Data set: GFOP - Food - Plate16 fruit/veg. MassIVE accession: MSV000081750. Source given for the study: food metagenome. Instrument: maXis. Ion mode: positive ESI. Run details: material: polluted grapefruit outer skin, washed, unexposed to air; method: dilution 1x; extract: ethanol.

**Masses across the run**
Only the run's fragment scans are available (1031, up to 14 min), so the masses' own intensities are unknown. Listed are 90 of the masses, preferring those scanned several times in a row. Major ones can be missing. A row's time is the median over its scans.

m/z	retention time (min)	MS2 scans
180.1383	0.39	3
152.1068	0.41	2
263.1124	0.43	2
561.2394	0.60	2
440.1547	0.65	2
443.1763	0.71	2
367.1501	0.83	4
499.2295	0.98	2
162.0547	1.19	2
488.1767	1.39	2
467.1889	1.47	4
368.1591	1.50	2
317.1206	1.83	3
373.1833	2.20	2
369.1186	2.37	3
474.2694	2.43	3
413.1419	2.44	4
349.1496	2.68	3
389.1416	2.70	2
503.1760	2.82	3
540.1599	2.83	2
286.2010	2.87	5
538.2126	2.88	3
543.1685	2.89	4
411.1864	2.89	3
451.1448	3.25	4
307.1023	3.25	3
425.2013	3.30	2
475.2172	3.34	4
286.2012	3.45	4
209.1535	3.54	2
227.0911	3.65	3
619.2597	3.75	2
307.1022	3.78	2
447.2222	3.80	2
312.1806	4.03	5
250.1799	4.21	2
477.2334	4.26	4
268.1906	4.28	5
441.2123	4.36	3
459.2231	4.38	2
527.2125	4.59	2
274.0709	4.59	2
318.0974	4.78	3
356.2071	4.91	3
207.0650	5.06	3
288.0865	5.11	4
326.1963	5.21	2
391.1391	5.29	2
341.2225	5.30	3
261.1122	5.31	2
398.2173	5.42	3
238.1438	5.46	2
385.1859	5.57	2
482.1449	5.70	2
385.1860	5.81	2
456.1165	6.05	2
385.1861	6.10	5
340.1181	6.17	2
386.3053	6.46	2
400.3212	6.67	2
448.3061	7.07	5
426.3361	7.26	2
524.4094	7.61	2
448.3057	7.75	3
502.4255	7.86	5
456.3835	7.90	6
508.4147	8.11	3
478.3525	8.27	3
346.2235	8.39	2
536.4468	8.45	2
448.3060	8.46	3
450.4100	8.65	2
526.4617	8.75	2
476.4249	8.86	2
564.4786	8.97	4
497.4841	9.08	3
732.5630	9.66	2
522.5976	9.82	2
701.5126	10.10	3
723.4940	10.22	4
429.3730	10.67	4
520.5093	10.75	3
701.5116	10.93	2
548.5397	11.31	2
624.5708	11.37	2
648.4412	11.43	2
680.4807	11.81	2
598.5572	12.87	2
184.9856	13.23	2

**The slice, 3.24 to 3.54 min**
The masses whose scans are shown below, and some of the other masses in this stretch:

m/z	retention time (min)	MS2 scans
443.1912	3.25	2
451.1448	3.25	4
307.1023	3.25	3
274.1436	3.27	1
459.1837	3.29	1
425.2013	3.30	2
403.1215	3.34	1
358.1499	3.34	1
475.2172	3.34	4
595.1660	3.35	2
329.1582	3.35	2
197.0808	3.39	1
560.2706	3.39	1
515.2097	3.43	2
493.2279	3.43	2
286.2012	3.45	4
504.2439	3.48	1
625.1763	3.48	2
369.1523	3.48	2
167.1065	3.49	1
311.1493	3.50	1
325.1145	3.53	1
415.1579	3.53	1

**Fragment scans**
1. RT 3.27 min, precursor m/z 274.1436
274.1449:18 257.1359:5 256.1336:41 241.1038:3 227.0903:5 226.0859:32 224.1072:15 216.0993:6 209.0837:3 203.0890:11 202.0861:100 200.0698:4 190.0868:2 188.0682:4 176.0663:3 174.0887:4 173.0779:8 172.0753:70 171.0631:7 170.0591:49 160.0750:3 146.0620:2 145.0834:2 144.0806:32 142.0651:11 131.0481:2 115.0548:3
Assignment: Ion C16H20NO3+, likely [M+H]+ of C16H19NO3; structure open. Confidence 0.91.
Ranked candidates: COc1c(CC2OC2(C)C)c(=O)n(C)c2ccccc12 as [M+H]+ (0.14); Edulinine, COc1c(CC(O)C(C)(C)O)c(=O)n(C)c2ccccc12 as [M+H-H2O]+ (0.11); Orijanone, COc1c(CC(=O)C(C)C)c(=O)n(C)c2ccccc12 as [M+H]+ (0.11); COc1c2c(nc3c(C)cccc13)OC(C(C)(C)O)C2 as [M+H]+ (in silico) (0.06); something else (0.58)
Peak assignments: m/z 142.0651 C10H8N+; m/z 144.0806 C10H10N+; m/z 170.0591 C11H8NO+; m/z 172.0753 C11H10NO+; m/z 202.0861 C12H12NO2+ (loss of C4H8O); m/z 224.1072 C15H14NO+; m/z 226.0859 C14H12NO2+; m/z 256.1336 C16H18NO2+ (loss of H2O); m/z 274.1449 precursor

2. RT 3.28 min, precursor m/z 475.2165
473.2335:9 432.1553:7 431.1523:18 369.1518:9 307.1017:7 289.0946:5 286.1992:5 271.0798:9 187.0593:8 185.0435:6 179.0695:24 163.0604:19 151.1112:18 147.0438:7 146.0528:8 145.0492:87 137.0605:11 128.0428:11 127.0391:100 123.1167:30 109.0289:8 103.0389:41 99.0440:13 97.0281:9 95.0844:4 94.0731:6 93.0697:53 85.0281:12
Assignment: Ion formula C22H35O11+; adduct and structure open. Confidence 0.99. Class: Saccharolipids.
Peak assignments: m/z 85.0281 C4H5O2+; m/z 93.0697 C7H9+; m/z 97.0281 C5H5O2+; m/z 99.0440 C5H7O2+; m/z 103.0389 C4H7O3+; m/z 109.0289 C6H5O2+; m/z 123.1167 C9H15+; m/z 127.0391 C6H7O3+; m/z 137.0605 C8H9O2+; m/z 145.0492 C6H9O4+; m/z 147.0438 C9H7O2+; m/z 151.1112 C10H15O+; m/z 163.0604 C6H11O5+; m/z 179.0695 C10H11O3+; m/z 185.0435 C8H9O5+; m/z 187.0593 C8H11O5+; m/z 307.1017 C12H19O9+

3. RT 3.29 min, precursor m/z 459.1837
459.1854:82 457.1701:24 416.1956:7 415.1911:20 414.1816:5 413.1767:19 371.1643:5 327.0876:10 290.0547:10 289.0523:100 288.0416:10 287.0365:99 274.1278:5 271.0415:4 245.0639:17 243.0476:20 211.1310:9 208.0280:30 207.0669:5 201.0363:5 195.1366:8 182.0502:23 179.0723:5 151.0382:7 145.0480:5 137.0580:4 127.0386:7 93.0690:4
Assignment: Ion C19H32NaO11+, likely [M+Na]+ of C19H32O11; structure open. Confidence 0.93.
Peak assignments: m/z 93.0690 C7H9+; m/z 127.0386 C6H7O3+; m/z 137.0580 C6H10NaO2+; m/z 151.0382 C8H7O3+; m/z 201.0363 C6H10NaO6+; m/z 211.1310 C10H20NaO3+; m/z 243.0476 C8H12NaO7+; m/z 245.0639 C8H14NaO7+; m/z 271.0415 C9H12NaO8+; m/z 287.0365 C9H12NaO9+; m/z 289.0523 C9H14NaO9+; m/z 413.1767 C18H30NaO9+ (loss of CH2O2); m/z 459.1854 precursor

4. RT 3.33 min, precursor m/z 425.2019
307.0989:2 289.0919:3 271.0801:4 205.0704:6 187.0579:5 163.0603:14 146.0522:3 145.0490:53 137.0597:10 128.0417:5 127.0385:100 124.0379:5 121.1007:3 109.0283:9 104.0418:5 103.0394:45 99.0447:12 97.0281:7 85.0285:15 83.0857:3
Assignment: Ion C18H33O11+, likely [M+H]+ of C18H32O11; structure open. Confidence 0.93. Class: Saccharolipids.
Peak assignments: m/z 85.0285 C4H5O2+; m/z 97.0281 C5H5O2+; m/z 99.0447 C5H7O2+; m/z 103.0394 C4H7O3+; m/z 109.0283 C6H5O2+; m/z 127.0385 C6H7O3+; m/z 137.0597 C8H9O2+; m/z 145.0490 C6H9O4+; m/z 163.0603 C6H11O5+; m/z 205.0704 C8H13O6+

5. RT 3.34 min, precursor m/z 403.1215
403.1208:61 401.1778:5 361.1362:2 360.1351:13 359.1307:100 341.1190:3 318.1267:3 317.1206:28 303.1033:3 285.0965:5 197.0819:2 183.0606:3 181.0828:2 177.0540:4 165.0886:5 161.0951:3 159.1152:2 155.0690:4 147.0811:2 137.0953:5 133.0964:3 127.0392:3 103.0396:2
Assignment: Ion C15H24NaO11+, likely [M+Na]+ of C15H24O11; structure open. Confidence 0.92.
Peak assignments: m/z 137.0953 C9H13O+; m/z 165.0886 C8H14NaO2+; m/z 177.0540 C10H9O3+; m/z 285.0965 C13H17O7+; m/z 317.1206 C12H22NaO8+ (loss of C3H2O3); m/z 359.1307 C14H24NaO9+ (loss of CO2); m/z 403.1208 precursor

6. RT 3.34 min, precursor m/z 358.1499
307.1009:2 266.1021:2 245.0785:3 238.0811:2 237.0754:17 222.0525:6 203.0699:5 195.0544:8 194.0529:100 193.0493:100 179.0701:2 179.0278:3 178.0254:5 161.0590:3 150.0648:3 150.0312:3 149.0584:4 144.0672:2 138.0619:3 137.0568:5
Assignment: Best ion formula, uncertain: C16H24NO8+. Confidence 0.89.
Peak assignments: m/z 193.0493 C10H9O4+; m/z 237.0754 C12H13O5+

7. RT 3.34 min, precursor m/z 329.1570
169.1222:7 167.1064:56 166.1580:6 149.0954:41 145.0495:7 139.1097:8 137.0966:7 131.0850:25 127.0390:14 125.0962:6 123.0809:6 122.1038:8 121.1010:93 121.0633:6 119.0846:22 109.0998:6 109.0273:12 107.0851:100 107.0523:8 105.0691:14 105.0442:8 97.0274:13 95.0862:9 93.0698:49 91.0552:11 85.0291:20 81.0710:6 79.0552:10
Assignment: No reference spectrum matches. Tentative formulas, best first: C14H26NaO7+ 0.25. Fragments with one fitting formula: 169.1222 C10H17O2+, 145.0495 C6H9O4+, 131.0850 C10H11+, 127.0390 C6H7O3+, 125.0962 C8H13O+, 121.1010 C9H13+, 107.0851 C8H11+, 105.0442 C6H5N2+, 93.0698 C7H9+.

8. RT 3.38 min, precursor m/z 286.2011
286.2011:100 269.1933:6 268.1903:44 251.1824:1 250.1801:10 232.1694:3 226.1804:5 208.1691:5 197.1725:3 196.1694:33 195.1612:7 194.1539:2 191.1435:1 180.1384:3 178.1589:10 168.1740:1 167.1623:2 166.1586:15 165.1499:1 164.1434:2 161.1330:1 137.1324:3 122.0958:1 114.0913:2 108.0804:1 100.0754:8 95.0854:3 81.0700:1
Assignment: Ion formula C15H28NO4+; adduct and structure open. Confidence 0.98.
Peak assignments: m/z 95.0854 C7H11+; m/z 100.0754 C5H10NO+; m/z 137.1324 C10H17+; m/z 164.1434 C11H18N+; m/z 166.1586 C11H20N+; m/z 178.1589 C12H20N+; m/z 180.1384 C11H18NO+; m/z 196.1694 C12H22NO+ (loss of C3H6O3); m/z 208.1691 C13H22NO+ (loss of C2H6O3); m/z 226.1804 C13H24NO2+ (loss of C2H4O2); m/z 232.1694 C15H22NO+ (loss of 3 H2O); m/z 250.1801 C15H24NO2+ (loss of 2 H2O); m/z 268.1903 C15H26NO3+ (loss of H2O); m/z 286.2011 precursor

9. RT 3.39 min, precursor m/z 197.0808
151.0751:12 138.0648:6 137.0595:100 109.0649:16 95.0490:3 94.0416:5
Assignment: Ion C10H13O4+, likely [M+H]+ of C10H12O4; structure open. Confidence 0.95.
Peak assignments: m/z 109.0649 C7H9O+ (loss of C3H4O3); m/z 137.0595 C8H9O2+ (loss of C2H4O2); m/z 151.0751 C9H11O2+ (loss of CH2O2)

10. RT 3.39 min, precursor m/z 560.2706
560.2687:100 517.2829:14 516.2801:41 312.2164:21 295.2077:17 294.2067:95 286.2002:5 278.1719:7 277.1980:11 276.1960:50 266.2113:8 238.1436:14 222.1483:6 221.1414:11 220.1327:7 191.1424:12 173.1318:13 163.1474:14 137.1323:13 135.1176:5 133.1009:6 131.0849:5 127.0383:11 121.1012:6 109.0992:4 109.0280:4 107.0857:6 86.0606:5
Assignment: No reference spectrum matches. Tentative formulas, best first: C26H42NO12+ 0.77. If C26H42NO12+: assigned product ions: 516.2801 C25H42NO10+, 312.2164 C17H30NO4+, 294.2067 C17H28NO3+, 286.2002 C15H28NO4+, 276.1960 C17H26NO2+, 266.2113 C16H28NO2+, 238.1436 C13H20NO3+, 222.1483 C13H20NO2+, 220.1327 C13H18NO2+, 191.1424 C13H19O+, 173.1318 C13H17+, 163.1474 C12H19+, 137.1323 C10H17+, 135.1176 C10H15+, 133.1009 C10H13+, 131.0849 C10H11+, 127.0383 C6H7O3+, 121.1012 C9H13+, 109.0280 C6H5O2+, 107.0857 C8H11+. Precursor loses CO2 to 516.2801.

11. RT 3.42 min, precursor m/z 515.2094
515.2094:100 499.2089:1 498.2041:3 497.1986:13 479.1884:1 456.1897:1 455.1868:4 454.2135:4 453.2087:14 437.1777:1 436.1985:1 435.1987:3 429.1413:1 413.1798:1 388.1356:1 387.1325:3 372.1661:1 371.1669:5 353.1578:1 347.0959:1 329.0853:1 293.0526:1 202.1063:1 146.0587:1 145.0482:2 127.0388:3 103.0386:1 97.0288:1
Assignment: Ion C22H36NaO12+, likely [M+Na]+ of C22H36O12; structure open. Confidence 0.97.
Peak assignments: m/z 97.0288 C5H5O2+; m/z 103.0386 C4H7O3+; m/z 127.0388 C6H7O3+; m/z 329.0853 C14H17O9+; m/z 347.0959 C14H19O10+; m/z 353.1578 C16H26NaO7+; m/z 371.1669 C16H28NaO8+; m/z 413.1798 C20H29O9+; m/z 435.1987 C21H32NaO8+ (loss of CH4O4); m/z 437.1777 C20H30NaO9+ (loss of C2H6O3); m/z 453.2087 C21H34NaO9+ (loss of CH2O3); m/z 455.1868 C20H32NaO10+ (loss of C2H4O2); m/z 497.1986 C22H34NaO11+ (loss of H2O); m/z 515.2094 precursor

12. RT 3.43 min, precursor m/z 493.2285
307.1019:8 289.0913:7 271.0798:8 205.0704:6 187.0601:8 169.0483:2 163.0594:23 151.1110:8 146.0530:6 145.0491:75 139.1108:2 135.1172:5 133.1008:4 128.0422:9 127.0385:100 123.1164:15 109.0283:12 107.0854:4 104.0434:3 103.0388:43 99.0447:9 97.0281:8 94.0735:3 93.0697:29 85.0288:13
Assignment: Appears at about the same time as scan 11, and together they fit one molecule, C22H36O12, as [M+Na]+ there and [M+H]+ here. So this ion is probably C22H37O12+.
Peak assignments: m/z 85.0288 C4H5O2+; m/z 93.0697 C7H9+; m/z 97.0281 C5H5O2+; m/z 99.0447 C5H7O2+; m/z 103.0388 C4H7O3+; m/z 109.0283 C6H5O2+; m/z 123.1164 C9H15+; m/z 127.0385 C6H7O3+; m/z 135.1172 C10H15+; m/z 145.0491 C6H9O4+; m/z 151.1110 C10H15O+; m/z 163.0594 C6H11O5+; m/z 187.0601 C8H11O5+; m/z 205.0704 C8H13O6+; m/z 289.0913 C12H17O8+; m/z 307.1019 C12H19O9+

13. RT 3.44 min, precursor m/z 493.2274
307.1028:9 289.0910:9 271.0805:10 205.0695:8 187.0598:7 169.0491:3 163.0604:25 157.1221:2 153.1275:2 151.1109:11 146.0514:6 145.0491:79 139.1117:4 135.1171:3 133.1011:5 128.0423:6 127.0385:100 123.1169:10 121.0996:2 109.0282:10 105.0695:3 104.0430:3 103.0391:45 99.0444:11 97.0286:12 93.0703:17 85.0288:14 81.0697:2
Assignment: Appears at about the same time as scan 11, and the two masses fit one molecule, C22H36O12, as [M+Na]+ there and [M+H]+ here. The ion is then C22H37O12+.
Peak assignments: m/z 85.0288 C4H5O2+; m/z 93.0703 C7H9+; m/z 97.0286 C5H5O2+; m/z 99.0444 C5H7O2+; m/z 103.0391 C4H7O3+; m/z 109.0282 C6H5O2+; m/z 123.1169 C9H15+; m/z 127.0385 C6H7O3+; m/z 133.1011 C10H13+; m/z 145.0491 C6H9O4+; m/z 151.1109 C10H15O+; m/z 163.0604 C6H11O5+; m/z 187.0598 C8H11O5+; m/z 205.0695 C8H13O6+; m/z 271.0805 C12H15O7+; m/z 289.0910 C12H17O8+; m/z 307.1028 C12H19O9+

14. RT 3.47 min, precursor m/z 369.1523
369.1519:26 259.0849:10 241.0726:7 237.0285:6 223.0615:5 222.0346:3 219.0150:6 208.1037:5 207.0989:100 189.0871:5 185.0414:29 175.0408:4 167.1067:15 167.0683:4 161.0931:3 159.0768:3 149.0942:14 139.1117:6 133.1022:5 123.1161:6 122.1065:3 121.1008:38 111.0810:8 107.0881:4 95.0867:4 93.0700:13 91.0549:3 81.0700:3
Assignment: Ion C16H26NaO8+, likely [M+Na]+ of C16H26O8; structure open. Confidence 0.96. Class: Prenol lipids.
Peak assignments: m/z 93.0700 C7H9+; m/z 111.0810 C7H11O+; m/z 121.1008 C9H13+; m/z 123.1161 C9H15+; m/z 139.1117 C9H15O+; m/z 149.0942 C8H14NaO+; m/z 167.0683 C7H12NaO3+; m/z 167.1067 C10H15O2+; m/z 185.0414 C6H10NaO5+; m/z 207.0989 C10H16NaO3+; m/z 369.1519 precursor

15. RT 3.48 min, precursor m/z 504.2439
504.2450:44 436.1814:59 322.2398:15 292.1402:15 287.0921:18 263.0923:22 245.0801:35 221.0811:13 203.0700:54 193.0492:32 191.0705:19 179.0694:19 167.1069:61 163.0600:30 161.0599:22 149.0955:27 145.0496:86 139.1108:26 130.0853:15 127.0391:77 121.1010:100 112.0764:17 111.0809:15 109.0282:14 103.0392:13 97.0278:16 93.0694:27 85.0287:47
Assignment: Best ion formula, uncertain: C23H38NO11+. Confidence 0.80.
Peak assignments: m/z 85.0287 C4H5O2+; m/z 93.0694 C7H9+; m/z 97.0278 C5H5O2+; m/z 103.0392 C4H7O3+; m/z 109.0282 C6H5O2+; m/z 111.0809 C7H11O+; m/z 121.1010 C9H13+; m/z 127.0391 C6H7O3+; m/z 139.1108 C9H15O+; m/z 145.0496 C6H9O4+; m/z 149.0955 C10H13O+; m/z 161.0599 C10H9O2+; m/z 163.0600 C6H11O5+; m/z 167.1069 C10H15O2+; m/z 179.0694 C10H11O3+; m/z 191.0705 C11H11O3+; m/z 193.0492 C10H9O4+; m/z 203.0700 C12H11O3+; m/z 221.0811 C12H13O4+; m/z 245.0801 C14H13O4+; m/z 436.1814 C18H30NO11+ (loss of C5H8); m/z 504.2450 precursor

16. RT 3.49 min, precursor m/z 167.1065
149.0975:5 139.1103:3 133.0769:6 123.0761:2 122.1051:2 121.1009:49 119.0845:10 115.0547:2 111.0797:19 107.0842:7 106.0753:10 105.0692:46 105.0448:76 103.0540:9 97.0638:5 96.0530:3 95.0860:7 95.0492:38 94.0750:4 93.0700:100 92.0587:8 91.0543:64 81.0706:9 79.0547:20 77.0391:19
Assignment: Ion C10H15O2+, likely [M+H]+ of C10H14O2; structure open. Confidence 0.81.
Peak assignments: m/z 77.0391 C6H5+ (loss of C4H10O2); m/z 79.0547 C6H7+ (loss of C4H8O2); m/z 81.0706 C6H9+ (loss of C4H6O2); m/z 91.0543 C7H7+ (loss of C3H8O2); m/z 93.0700 C7H9+ (loss of C3H6O2); m/z 95.0492 C6H7O+ (loss of C4H8O); m/z 95.0860 C7H11+ (loss of C3H4O2); m/z 97.0638 C6H9O+ (loss of C4H6O); m/z 103.0540 C8H7+; m/z 105.0692 C8H9+ (loss of C2H6O2); m/z 111.0797 C7H11O+ (loss of C3H4O); m/z 119.0845 C9H11+ (loss of CH4O2); m/z 121.1009 C9H13+ (loss of CH2O2)

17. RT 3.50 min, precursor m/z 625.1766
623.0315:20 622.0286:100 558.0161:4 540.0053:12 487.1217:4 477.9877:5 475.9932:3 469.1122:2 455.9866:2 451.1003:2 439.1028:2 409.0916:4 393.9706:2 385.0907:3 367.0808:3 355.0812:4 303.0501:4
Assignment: Ion formula C28H33O16+; adduct and structure open. Much of the strong signal is not assigned to this ion.

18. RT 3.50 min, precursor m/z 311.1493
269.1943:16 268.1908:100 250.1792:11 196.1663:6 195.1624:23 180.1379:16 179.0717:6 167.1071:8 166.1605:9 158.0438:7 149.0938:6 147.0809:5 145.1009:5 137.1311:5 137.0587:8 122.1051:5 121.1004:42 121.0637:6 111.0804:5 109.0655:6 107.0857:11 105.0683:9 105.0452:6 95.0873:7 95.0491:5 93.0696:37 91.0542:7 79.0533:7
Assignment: Ion C16H23O6+, likely [M+H]+ of C16H22O6; structure open. Much of the strong signal is not assigned to this ion.

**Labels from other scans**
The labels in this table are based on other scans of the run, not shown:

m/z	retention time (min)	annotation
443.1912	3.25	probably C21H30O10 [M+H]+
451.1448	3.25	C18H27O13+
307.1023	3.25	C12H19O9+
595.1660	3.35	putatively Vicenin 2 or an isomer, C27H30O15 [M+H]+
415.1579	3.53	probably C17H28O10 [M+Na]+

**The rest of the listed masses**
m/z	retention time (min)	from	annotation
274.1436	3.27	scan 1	probably C16H19NO3 [M+H]+
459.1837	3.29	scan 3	probably C19H32O11 [M+Na]+
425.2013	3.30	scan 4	probably C18H32O11 [M+H]+
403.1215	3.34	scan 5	probably C15H24O11 [M+Na]+
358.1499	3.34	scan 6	tentatively C16H24NO8+
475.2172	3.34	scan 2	C22H35O11+
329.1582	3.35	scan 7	no label
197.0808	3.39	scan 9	probably C10H12O4 [M+H]+
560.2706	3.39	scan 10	no label
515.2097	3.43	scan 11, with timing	probably [M+Na]+ of the molecule that gives 493.2279 (C22H36O12)
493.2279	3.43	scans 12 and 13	probably C22H36O12 [M+H]+
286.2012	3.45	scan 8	C15H28NO4+
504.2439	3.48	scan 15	tentatively C23H38NO11+
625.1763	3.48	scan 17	probably C28H33O16+ (the spectrum may be mixed)
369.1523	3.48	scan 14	probably C16H26O8 [M+Na]+
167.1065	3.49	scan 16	probably C10H14O2 [M+H]+
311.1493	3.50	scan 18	probably C16H22O6 [M+H]+ (the spectrum may be mixed)
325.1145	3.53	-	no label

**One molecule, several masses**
- At 3.43 min, 2 masses probably come from one molecule, C22H36O12: 493.2279 [M+H]+ and 515.2097 [M+Na]+.